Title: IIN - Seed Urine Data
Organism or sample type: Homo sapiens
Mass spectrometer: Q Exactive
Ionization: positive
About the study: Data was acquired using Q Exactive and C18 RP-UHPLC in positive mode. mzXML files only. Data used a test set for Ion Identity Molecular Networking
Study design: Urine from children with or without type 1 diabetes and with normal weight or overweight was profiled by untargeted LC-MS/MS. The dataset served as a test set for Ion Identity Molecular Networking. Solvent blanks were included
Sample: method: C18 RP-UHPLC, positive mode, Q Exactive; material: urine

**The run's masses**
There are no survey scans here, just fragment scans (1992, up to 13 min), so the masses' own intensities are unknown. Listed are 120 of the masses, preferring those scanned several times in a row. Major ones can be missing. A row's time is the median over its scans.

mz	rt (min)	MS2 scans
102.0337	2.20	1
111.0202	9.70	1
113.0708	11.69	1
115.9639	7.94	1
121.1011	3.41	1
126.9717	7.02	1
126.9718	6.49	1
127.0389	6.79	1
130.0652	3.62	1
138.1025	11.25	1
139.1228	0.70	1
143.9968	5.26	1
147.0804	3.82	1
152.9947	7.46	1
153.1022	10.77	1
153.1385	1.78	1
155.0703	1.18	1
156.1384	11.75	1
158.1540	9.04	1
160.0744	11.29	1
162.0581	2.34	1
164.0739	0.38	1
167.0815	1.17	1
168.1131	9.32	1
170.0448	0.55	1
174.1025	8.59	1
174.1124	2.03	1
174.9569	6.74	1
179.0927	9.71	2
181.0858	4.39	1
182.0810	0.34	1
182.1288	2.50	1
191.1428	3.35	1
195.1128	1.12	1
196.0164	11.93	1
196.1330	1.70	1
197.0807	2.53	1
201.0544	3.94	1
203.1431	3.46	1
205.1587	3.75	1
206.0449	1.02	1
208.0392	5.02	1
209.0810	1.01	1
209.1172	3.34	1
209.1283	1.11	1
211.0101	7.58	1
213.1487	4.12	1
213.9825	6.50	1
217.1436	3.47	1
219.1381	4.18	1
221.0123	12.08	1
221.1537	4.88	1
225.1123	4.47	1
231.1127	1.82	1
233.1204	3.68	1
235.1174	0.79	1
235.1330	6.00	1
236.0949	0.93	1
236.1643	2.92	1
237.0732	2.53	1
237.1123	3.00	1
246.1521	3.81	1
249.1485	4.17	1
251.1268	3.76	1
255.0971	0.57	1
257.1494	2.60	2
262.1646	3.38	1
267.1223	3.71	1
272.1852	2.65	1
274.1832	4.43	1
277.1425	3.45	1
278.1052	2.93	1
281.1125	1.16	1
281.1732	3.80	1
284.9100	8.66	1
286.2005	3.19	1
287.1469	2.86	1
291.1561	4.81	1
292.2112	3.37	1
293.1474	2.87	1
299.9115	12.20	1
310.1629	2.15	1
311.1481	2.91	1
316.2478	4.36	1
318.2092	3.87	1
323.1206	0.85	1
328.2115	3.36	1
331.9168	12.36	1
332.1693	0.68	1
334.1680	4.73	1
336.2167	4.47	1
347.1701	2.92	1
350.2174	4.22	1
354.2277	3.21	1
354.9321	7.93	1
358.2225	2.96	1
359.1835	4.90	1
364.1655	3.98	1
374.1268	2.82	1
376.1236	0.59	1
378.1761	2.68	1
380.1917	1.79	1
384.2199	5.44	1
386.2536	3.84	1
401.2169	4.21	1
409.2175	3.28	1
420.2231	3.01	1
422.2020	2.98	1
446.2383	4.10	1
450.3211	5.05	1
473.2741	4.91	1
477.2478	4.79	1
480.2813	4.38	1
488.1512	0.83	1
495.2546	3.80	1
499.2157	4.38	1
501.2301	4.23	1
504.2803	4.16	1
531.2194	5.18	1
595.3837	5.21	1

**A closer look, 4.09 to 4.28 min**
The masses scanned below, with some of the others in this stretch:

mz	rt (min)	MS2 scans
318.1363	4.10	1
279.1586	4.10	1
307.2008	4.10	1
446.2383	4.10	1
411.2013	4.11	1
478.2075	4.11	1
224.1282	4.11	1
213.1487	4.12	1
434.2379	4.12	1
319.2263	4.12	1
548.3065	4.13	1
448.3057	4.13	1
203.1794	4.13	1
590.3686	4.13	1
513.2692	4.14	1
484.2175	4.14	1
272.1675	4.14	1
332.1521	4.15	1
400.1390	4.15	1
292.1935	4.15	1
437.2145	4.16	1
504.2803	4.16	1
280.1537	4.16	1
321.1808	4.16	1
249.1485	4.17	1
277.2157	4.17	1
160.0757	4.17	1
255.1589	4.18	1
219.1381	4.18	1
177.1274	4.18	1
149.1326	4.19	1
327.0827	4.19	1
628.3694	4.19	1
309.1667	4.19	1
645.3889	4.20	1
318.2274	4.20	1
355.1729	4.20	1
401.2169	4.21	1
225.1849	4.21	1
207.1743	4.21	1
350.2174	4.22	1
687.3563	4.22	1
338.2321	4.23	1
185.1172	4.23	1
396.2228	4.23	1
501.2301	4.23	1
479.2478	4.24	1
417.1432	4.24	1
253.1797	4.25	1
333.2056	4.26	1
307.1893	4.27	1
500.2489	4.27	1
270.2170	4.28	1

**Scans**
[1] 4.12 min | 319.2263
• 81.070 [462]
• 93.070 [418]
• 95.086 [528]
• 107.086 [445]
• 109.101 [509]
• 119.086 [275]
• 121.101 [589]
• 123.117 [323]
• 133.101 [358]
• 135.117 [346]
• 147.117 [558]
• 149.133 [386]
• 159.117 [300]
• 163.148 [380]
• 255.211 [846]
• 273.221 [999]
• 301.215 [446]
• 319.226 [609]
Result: Composition C20H31O3+; not identified further. Likely class: Prenol lipids.
Peak assignments:
  81.070 = C6H9+
  93.070 = C7H9+
  95.086 = C7H11+
  107.086 = C8H11+
  109.101 = C8H13+
  119.086 = C9H11+
  121.101 = C9H13+
  123.117 = C9H15+
  133.101 = C10H13+
  135.117 = C10H15+
  147.117 = C11H15+
  149.133 = C11H17+
  159.117 = C12H15+
  163.148 = C12H19+
  255.211 = C19H27+
  273.221 = C19H29O+
  301.215 = C20H29O2+
  319.226 = C20H31O3+ (precursor)

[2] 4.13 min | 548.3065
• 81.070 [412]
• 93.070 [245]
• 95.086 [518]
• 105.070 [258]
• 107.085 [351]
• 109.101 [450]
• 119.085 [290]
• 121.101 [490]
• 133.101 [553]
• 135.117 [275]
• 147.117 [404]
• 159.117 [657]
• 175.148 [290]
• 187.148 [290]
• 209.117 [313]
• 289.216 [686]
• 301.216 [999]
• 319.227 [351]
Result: Ion C26H46NO11+, likely [M+NH4]+ of C26H42O11; structure open.
Peak assignments:
  81.070 = C6H9+
  93.070 = C7H9+
  95.086 = C7H11+
  105.070 = C8H9+
  107.085 = C8H11+
  109.101 = C8H13+
  119.085 = C9H11+
  121.101 = C9H13+
  133.101 = C10H13+
  135.117 = C10H15+
  147.117 = C11H15+
  159.117 = C12H15+
  175.148 = C13H19+
  187.148 = C14H19+
  209.117 = C12H17O3+
  289.216 = C19H29O2+
  301.216 = C20H29O2+
  319.227 = C20H31O3+

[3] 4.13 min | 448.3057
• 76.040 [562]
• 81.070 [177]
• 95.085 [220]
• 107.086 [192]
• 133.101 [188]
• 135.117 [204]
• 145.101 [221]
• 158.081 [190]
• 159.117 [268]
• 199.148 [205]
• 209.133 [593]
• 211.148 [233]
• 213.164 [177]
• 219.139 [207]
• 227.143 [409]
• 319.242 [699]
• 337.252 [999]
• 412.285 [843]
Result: C26H43NO6, seen as [M+H-H2O]+. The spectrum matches glycocholic acid, CC(CCC(O)=NCC(=O)O)C1CCC2C3C(O)CC4CC(O)CCC4(C)C3CC(O)C12C (MSI level 2).
Peak assignments:
  76.040 = C2H6NO2+
  81.070 = C6H9+
  95.085 = C7H11+
  107.086 = C8H11+
  133.101 = C10H13+
  135.117 = C10H15+
  145.101 = C11H13+
  158.081 = C7H12NO3+ from *C(C)CCC(O)=NCC(=O)O
  159.117 = C12H15+
  199.148 = C15H19+
  209.133 = C16H17+
  211.148 = C16H19+
  213.164 = C16H21+
  227.143 = C16H19O+
  319.242 = C24H31+
  337.252 = C24H33O+
  412.285 = C26H38NO3+

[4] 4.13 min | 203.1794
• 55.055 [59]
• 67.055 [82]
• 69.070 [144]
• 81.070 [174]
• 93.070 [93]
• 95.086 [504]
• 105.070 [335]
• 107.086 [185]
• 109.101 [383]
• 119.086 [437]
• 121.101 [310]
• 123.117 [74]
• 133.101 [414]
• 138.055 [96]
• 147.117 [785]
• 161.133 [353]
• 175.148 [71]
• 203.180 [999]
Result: Composition C15H23+; not identified further.
Peak assignments:
  55.055 = C4H7+
  67.055 = C5H7+
  69.070 = C5H9+
  81.070 = C6H9+
  93.070 = C7H9+
  95.086 = C7H11+
  105.070 = C8H9+
  107.086 = C8H11+
  109.101 = C8H13+
  119.086 = C9H11+
  121.101 = C9H13+
  123.117 = C9H15+
  133.101 = C10H13+
  147.117 = C11H15+
  161.133 = C12H17+
  175.148 = C13H19+
  203.180 = C15H23+ (precursor)

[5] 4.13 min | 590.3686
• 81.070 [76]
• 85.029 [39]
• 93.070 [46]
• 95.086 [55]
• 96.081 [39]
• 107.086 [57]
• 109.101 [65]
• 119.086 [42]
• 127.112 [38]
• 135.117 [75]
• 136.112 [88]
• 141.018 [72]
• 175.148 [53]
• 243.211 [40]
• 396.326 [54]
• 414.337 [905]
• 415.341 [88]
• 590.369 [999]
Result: Ion C33H52NO8+, likely [M+H]+ of C33H51NO8; structure open.
Peak assignments:
  81.070 = C6H9+
  85.029 = C4H5O2+
  93.070 = C7H9+
  95.086 = C7H11+
  96.081 = C6H10N+
  107.086 = C8H11+
  109.101 = C8H13+
  119.086 = C9H11+
  127.112 = C8H15O+
  135.117 = C10H15+
  136.112 = C9H14N+
  141.018 = C6H5O4+
  175.148 = C13H19+
  243.211 = C18H27+
  396.326 = C27H42NO+
  414.337 = C27H44NO2+
  590.369 = C33H52NO8+ (precursor)

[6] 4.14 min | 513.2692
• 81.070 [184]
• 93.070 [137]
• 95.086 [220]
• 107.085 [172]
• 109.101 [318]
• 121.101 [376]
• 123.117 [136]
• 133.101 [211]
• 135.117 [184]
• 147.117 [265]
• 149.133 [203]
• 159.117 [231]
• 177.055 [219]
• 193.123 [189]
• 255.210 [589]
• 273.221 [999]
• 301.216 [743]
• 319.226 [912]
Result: Ion C26H41O10+, likely [M+H]+ of C26H40O10; structure open.
Peak assignments:
  81.070 = C6H9+
  93.070 = C7H9+
  95.086 = C7H11+
  107.085 = C8H11+
  109.101 = C8H13+
  121.101 = C9H13+
  123.117 = C9H15+
  133.101 = C10H13+
  135.117 = C10H15+
  147.117 = C11H15+
  149.133 = C11H17+
  159.117 = C12H15+
  177.055 = C10H9O3+
  193.123 = C12H17O2+
  255.210 = C19H27+
  273.221 = C19H29O+
  301.216 = C20H29O2+
  319.226 = C20H31O3+

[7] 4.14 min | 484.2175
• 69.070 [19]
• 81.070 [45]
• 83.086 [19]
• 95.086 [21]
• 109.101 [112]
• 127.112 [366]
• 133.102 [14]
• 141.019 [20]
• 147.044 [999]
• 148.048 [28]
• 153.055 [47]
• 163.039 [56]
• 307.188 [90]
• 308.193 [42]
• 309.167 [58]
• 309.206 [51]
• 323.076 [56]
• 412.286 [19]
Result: Tentative composition C23H34NO10+.
Peak assignments:
  81.070 = C6H9+
  109.101 = C8H13+
  127.112 = C8H15O+
  147.044 = C9H7O2+
  153.055 = C8H9O3+
  163.039 = C9H7O3+
  309.206 = C18H29O4+
  323.076 = C15H15O8+

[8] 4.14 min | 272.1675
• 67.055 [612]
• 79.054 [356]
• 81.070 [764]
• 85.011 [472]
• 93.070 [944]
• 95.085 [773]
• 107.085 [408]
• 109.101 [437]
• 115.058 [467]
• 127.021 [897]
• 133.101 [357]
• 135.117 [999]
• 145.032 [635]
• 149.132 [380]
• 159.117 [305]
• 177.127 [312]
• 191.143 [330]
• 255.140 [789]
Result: Composition C14H26NO2S+; not identified further.
Peak assignments:
  67.055 = C5H7+
  79.054 = C6H7+
  81.070 = C6H9+
  85.011 = C4H5S+
  93.070 = C7H9+
  95.085 = C7H11+
  107.085 = C8H11+
  109.101 = C8H13+
  115.058 = C6H11S+
  127.021 = C6H7OS+
  133.101 = C10H13+
  135.117 = C10H15+
  145.032 = C6H9O2S+
  149.132 = C11H17+
  159.117 = C12H15+
  177.127 = C12H17O+
  191.143 = C13H19O+

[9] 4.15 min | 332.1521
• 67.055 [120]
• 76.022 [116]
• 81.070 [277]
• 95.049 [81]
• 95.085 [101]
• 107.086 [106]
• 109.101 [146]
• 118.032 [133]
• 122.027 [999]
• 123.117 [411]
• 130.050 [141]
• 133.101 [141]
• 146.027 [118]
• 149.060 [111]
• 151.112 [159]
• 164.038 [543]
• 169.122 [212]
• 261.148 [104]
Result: Tentative composition C15H26NO5S+. This scan alone may not settle the call.
Peak assignments:
  67.055 = C5H7+
  76.022 = C2H6NS+
  81.070 = C6H9+
  95.049 = C6H7O+
  95.085 = C7H11+
  107.086 = C8H11+
  109.101 = C8H13+
  118.032 = C4H8NOS+
  122.027 = C3H8NO2S+
  123.117 = C9H15+
  130.050 = C5H8NO3+
  133.101 = C10H13+
  146.027 = C5H8NO2S+
  149.060 = C9H9O2+
  151.112 = C10H15O+
  164.038 = C5H10NO3S+
  169.122 = C10H17O2+

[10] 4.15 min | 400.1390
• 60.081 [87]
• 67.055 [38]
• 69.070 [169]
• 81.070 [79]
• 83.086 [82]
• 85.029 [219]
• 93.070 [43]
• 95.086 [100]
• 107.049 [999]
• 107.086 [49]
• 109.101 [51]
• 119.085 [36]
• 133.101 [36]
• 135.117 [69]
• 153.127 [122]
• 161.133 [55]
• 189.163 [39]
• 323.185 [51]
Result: Candidate ion formulas, none certain: C21H22NO7+ 0.87. If C21H22NO7+: peaks explained: 161.133 C12H17+, 135.117 C10H15+, 109.101 C8H13+, 107.086 C8H11+, 107.049 C7H7O+, 95.086 C7H11+, 93.070 C7H9+, 85.029 C4H5O2+, 83.086 C6H11+, 81.070 C6H9+, 69.070 C5H9+, 60.081 C3H10N+.

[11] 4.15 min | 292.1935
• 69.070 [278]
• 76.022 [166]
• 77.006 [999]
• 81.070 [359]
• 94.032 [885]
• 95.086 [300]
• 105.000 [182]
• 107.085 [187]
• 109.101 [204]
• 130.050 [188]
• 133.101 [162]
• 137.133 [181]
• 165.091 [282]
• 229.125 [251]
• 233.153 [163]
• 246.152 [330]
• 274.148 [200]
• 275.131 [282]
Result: Ion C14H30NO3S+, likely [M+H]+ of C14H29NO3S; structure open. This scan alone may not settle the call.
Peak assignments:
  69.070 = C5H9+
  76.022 = C2H6NS+
  77.006 = C2H5OS+
  81.070 = C6H9+
  94.032 = C2H8NOS+
  95.086 = C7H11+
  105.000 = C3H5O2S+
  107.085 = C8H11+
  109.101 = C8H13+
  130.050 = C5H8NO3+
  133.101 = C10H13+
  137.133 = C10H17+
  229.125 = C12H21O2S+
  246.152 = C12H24NO2S+

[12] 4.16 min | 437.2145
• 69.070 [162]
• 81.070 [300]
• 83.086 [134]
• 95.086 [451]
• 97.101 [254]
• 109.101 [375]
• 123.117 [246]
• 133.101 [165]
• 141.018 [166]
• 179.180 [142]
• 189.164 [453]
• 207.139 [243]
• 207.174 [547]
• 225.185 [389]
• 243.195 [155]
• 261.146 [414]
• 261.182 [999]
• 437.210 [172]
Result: Ion C21H34NaO8+, likely [M+Na]+ of C21H34O8; structure open.
Peak assignments:
  69.070 = C5H9+
  81.070 = C6H9+
  83.086 = C6H11+
  95.086 = C7H11+
  97.101 = C7H13+
  109.101 = C8H13+
  123.117 = C9H15+
  133.101 = C10H13+
  141.018 = C6H5O4+
  179.180 = C13H23+
  189.164 = C14H21+
  207.139 = C13H19O2+
  207.174 = C14H23O+
  225.185 = C14H25O2+
  243.195 = C14H27O3+
  261.146 = C14H22NaO3+
  261.182 = C15H26NaO2+
  437.210 = C21H34NaO8+ (precursor)

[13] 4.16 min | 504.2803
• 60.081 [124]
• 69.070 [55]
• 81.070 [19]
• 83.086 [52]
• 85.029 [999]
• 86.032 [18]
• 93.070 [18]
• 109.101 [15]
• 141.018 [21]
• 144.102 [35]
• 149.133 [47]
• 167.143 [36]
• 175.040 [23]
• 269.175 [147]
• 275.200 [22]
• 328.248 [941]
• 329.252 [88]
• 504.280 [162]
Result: Tentative composition C24H42NO10+. This scan alone may not settle the call.
Peak assignments:
  60.081 = C3H10N+
  69.070 = C5H9+
  83.086 = C6H11+
  85.029 = C4H5O2+
  149.133 = C11H17+
  269.175 = C15H25O4+
  328.248 = C18H34NO4+
  504.280 = C24H42NO10+ (precursor)

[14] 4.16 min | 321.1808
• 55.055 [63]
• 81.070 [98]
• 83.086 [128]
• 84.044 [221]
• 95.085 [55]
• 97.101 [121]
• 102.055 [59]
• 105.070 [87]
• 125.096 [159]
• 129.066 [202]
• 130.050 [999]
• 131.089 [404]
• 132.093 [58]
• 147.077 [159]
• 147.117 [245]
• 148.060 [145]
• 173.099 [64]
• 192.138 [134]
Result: Tentative composition C17H25N2O4+. The call may need more than this one scan.
Peak assignments:
  55.055 = C4H7+
  81.070 = C6H9+
  83.086 = C6H11+
  84.044 = C4H6NO+
  95.085 = C7H11+
  97.101 = C7H13+
  102.055 = C4H8NO2+
  105.070 = C8H9+
  125.096 = C8H13O+
  129.066 = C5H9N2O2+
  130.050 = C5H8NO3+
  147.077 = C5H11N2O3+
  147.117 = C11H15+
  148.060 = C5H10NO4+
  192.138 = C12H18NO+

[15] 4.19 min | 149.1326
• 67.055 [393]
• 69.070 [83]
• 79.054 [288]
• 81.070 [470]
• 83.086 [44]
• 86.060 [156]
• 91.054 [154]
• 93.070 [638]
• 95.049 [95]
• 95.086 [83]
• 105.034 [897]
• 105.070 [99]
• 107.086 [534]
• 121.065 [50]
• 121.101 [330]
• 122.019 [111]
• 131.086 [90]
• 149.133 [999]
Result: Composition C11H17+; not identified further.
Peak assignments:
  67.055 = C5H7+
  69.070 = C5H9+
  79.054 = C6H7+
  81.070 = C6H9+
  83.086 = C6H11+
  91.054 = C7H7+
  93.070 = C7H9+
  95.086 = C7H11+
  105.070 = C8H9+
  107.086 = C8H11+
  121.101 = C9H13+
  149.133 = C11H17+ (precursor)

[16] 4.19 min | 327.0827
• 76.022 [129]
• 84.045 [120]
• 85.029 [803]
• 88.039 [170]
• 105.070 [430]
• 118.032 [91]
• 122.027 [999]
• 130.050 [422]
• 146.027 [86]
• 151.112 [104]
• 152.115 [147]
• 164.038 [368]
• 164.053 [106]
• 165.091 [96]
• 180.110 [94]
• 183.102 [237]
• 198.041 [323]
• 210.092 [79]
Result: Tentatively CC(=O)NC(CSC(=S)NCCc1ccccc1)C(=O)O (C14H18N2O3S2, [M+H]+).
Structure candidates for C14H18N2O3S2 [M+H]+, most likely first:
  CC(=O)NC(CSC(=S)NCCc1ccccc1)C(=O)O, p=0.66
  none of these, p=0.34
Peak assignments:
  76.022 = C2H6NS+
  84.045 = C4H6NO+
  85.029 = C4H5O2+
  88.039 = C3H6NO2+
  105.070 = C8H9+
  118.032 = C4H8NOS+
  122.027 = C3H8NO2S+
  130.050 = C5H8NO3+
  146.027 = C5H8NO2S+
  151.112 = C10H15O+
  164.038 = C5H10NO3S+
  164.053 = C9H10NS+
  165.091 = C10H13O2+
  183.102 = C10H15O3+
  198.041 = C9H12NS2+
  210.092 = C14H12NO+

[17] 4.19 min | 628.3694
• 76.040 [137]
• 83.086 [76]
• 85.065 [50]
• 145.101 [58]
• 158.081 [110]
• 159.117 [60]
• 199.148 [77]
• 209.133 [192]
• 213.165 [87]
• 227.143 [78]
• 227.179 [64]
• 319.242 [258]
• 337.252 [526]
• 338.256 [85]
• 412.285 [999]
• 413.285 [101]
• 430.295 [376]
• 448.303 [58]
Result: Ion C32H54NO11+, likely [M+H]+ of C32H53NO11; structure open.
Structure candidates for C32H53NO11 [M+H]+, most likely first:
  CC(CCC(=O)NCC(=O)O)C1CCC2C3C(O)CC4CC(OC5OC(CO)C(O)C(O)C5O)CCC4(C)C3CC(O)C12C (in silico), p=0.08
  CC(CCC(=O)NCC(=O)O)C1CCC2C3C(O)CC4CC(O)CCC4(C)C3CC(OC3OC(CO)C(O)C(O)C3O)C12C (in silico), p=0.03
  none of these, p=0.89
Peak assignments:
  76.040 = C2H6NO2+
  83.086 = C6H11+
  85.065 = C5H9O+
  145.101 = C11H13+
  158.081 = C7H12NO3+
  159.117 = C12H15+
  199.148 = C15H19+
  209.133 = C16H17+
  227.143 = C16H19O+
  227.179 = C17H23+
  319.242 = C24H31+
  337.252 = C24H33O+
  430.295 = C26H40NO4+

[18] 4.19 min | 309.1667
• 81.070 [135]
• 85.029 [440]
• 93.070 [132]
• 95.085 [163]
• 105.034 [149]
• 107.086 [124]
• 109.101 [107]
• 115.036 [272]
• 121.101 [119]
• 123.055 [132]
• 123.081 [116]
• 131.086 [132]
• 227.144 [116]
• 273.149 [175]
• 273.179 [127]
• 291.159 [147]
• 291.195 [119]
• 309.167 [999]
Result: Tentative composition C15H26NaO5+. Another ion of the same compound would help confirm this.
Peak assignments:
  81.070 = C6H9+
  85.029 = C4H5O2+
  93.070 = C7H9+
  95.085 = C7H11+
  105.034 = C7H5O+
  107.086 = C8H11+
  109.101 = C8H13+
  115.036 = C3H8NaO3+
  121.101 = C9H13+
  123.081 = C8H11O+
  131.086 = C10H11+
  309.167 = C15H26NaO5+ (precursor)

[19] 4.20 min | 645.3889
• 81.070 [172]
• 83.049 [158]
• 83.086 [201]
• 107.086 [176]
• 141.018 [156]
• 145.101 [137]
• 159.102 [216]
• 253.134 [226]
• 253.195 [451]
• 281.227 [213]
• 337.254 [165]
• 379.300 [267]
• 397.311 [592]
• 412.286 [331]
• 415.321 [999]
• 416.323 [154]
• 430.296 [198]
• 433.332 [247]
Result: Low-mass fragments fit 159.102 C8H15O3+, 145.101 C11H13+, 107.086 C8H11+, 83.086 C6H11+, 83.049 C5H7O+, 81.070 C6H9+. Candidate ion formulas, none certain: C39H53N2O6+ 0.11.

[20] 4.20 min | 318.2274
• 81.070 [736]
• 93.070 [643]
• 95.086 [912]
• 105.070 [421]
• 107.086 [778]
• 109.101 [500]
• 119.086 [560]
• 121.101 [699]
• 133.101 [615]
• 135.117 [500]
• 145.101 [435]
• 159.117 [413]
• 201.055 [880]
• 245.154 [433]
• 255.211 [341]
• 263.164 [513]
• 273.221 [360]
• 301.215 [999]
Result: Ion C16H32NO5+, likely [M+NH4]+ of C16H28O5; structure open. This scan alone may not settle the call.
Peak assignments:
  81.070 = C6H9+
  93.070 = C7H9+
  95.086 = C7H11+
  105.070 = C8H9+
  107.086 = C8H11+
  109.101 = C8H13+
  119.086 = C9H11+
  121.101 = C9H13+
  133.101 = C10H13+
  135.117 = C10H15+
  145.101 = C11H13+
  159.117 = C12H15+

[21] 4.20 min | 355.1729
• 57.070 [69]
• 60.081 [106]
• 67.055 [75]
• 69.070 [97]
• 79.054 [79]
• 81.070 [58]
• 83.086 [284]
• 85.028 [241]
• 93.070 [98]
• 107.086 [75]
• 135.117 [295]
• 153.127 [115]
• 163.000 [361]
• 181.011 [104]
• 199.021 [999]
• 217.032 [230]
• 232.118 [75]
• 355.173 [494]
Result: [M+Na]+ of C16H28O7; a weak lead is CC1CCC(C(C)C)C(OC2OC(C(=O)O)C(O)C(O)C2O)C1 or something close to it. Likely class: Organooxygen compounds.
Peak assignments:
  57.070 = C4H9+
  67.055 = C5H7+
  69.070 = C5H9+
  79.054 = C6H7+
  81.070 = C6H9+
  83.086 = C6H11+
  85.028 = C4H5O2+
  93.070 = C7H9+
  107.086 = C8H11+
  135.117 = C10H15+
  153.127 = C10H17O+
  181.011 = C6H6NaO5+
  199.021 = C6H8NaO6+
  217.032 = C6H10NaO7+
  355.173 = C16H28NaO7+ (precursor)

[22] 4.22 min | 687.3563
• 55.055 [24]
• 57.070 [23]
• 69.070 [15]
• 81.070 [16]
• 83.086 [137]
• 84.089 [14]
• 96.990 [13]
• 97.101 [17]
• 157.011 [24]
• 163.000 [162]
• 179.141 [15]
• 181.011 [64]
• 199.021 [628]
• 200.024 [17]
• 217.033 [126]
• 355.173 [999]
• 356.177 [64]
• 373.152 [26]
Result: Comes out with scan 21, and the two masses fit one molecule, C16H28O7, as [M+Na]+ there and [2M+Na]+ here. That would make the ion C32H56NaO14+.
Peak assignments:
  83.086 = C6H11+
  163.000 = C6H4NaO4+
  181.011 = C6H6NaO5+
  199.021 = C6H8NaO6+
  217.033 = C6H10NaO7+
  355.173 = C16H28NaO7+

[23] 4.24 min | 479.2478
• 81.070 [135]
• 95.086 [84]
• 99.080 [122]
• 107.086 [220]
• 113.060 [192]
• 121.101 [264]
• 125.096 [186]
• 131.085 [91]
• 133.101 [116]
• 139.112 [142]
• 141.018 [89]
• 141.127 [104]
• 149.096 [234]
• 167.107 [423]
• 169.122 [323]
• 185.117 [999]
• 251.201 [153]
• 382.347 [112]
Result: Candidate ion formulas, none certain: C22H39O11+ 0.80. Top candidate: [M+H]+ of C22H38O11. If C22H39O11+: fragments: 251.201 C16H27O2+, 185.117 C10H17O3+, 169.122 C10H17O2+, 167.107 C10H15O2+, 149.096 C10H13O+, 141.127 C9H17O+, 141.018 C6H5O4+, 139.112 C9H15O+, 133.101 C10H13+, 131.085 C10H11+, 125.096 C8H13O+, 121.101 C9H13+, 113.060 C6H9O2+, 107.086 C8H11+, 99.080 C6H11O+, 95.086 C7H11+, 81.070 C6H9+.

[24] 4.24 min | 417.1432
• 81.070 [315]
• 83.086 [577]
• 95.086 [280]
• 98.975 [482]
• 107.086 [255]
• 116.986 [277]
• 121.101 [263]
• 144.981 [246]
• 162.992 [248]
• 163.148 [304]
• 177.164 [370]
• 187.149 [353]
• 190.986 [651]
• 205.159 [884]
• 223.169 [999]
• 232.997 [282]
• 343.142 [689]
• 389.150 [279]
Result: Likely metal adduct ion.

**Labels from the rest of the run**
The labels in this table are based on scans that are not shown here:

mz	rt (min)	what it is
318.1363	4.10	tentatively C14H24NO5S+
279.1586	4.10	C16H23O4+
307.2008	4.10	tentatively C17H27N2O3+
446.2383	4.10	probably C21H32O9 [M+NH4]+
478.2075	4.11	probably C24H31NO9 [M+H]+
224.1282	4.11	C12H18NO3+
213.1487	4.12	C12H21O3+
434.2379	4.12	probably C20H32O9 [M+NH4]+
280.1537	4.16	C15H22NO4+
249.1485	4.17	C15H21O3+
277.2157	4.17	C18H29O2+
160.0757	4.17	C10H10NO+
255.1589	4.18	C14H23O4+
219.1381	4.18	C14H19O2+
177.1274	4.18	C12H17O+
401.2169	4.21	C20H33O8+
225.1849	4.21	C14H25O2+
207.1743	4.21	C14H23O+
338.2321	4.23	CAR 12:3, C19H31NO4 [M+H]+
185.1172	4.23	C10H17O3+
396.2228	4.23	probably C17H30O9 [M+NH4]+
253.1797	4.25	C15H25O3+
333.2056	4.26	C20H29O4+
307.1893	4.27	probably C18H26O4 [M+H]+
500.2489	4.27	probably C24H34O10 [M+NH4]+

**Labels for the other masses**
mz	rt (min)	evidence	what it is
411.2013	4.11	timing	probably [M+H-H2O]+ of the molecule that gives 446.2383 (C21H32O9)
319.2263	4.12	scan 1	C20H31O3+
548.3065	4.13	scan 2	probably C26H42O11 [M+NH4]+
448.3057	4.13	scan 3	putatively glycocholic acid, C26H43NO6 [M+H-H2O]+
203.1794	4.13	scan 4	C15H23+
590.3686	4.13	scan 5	probably C33H51NO8 [M+H]+
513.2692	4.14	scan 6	probably C26H40O10 [M+H]+
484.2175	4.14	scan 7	tentatively C23H34NO10+
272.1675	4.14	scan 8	C14H26NO2S+
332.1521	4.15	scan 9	tentatively C15H26NO5S+
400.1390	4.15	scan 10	unknown
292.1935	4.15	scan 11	probably C14H29NO3S [M+H]+
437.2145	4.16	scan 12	probably C21H34O8 [M+Na]+
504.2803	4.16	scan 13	tentatively C24H42NO10+
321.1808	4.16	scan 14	tentatively C17H25N2O4+
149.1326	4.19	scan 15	C11H17+
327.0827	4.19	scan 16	tentatively CC(=O)NC(CSC(=S)NCCc1ccccc1)C(=O)O, C14H18N2O3S2 [M+H]+
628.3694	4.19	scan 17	probably C32H53NO11 [M+H]+
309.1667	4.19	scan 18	tentatively C15H26NaO5+
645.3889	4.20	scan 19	unknown
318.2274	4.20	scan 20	probably C16H28O5 [M+NH4]+
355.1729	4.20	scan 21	tentatively CC1CCC(C(C)C)C(OC2OC(C(=O)O)C(O)C(O)C2O)C1 or an isomer, C16H28O7 [M+Na]+
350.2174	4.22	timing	probably [M+NH4]+ of the molecule that gives 355.1729 (tentatively CC1CCC(C(C)C)C(OC2OC(C(=O)O)C(O)C(O)C2O)C1 or an isomer)
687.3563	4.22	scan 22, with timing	probably [2M+Na]+ of the molecule that gives 355.1729 (tentatively CC1CCC(C(C)C)C(OC2OC(C(=O)O)C(O)C(O)C2O)C1 or an isomer)
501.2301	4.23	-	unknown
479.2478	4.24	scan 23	unknown
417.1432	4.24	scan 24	probably a metal adduct ion
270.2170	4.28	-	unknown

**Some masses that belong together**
- At 4.10 min, 2 masses probably come from one molecule, C21H32O9: 446.2383 [M+NH4]+ and 411.2013 [M+H-H2O]+.
- At 4.20 min, 3 masses probably come from one molecule, tentatively CC1CCC(C(C)C)C(OC2OC(C(=O)O)C(O)C(O)C2O)C1 or an isomer (C16H28O7): 355.1729 [M+Na]+, 350.2174 [M+NH4]+ and 687.3563 [2M+Na]+.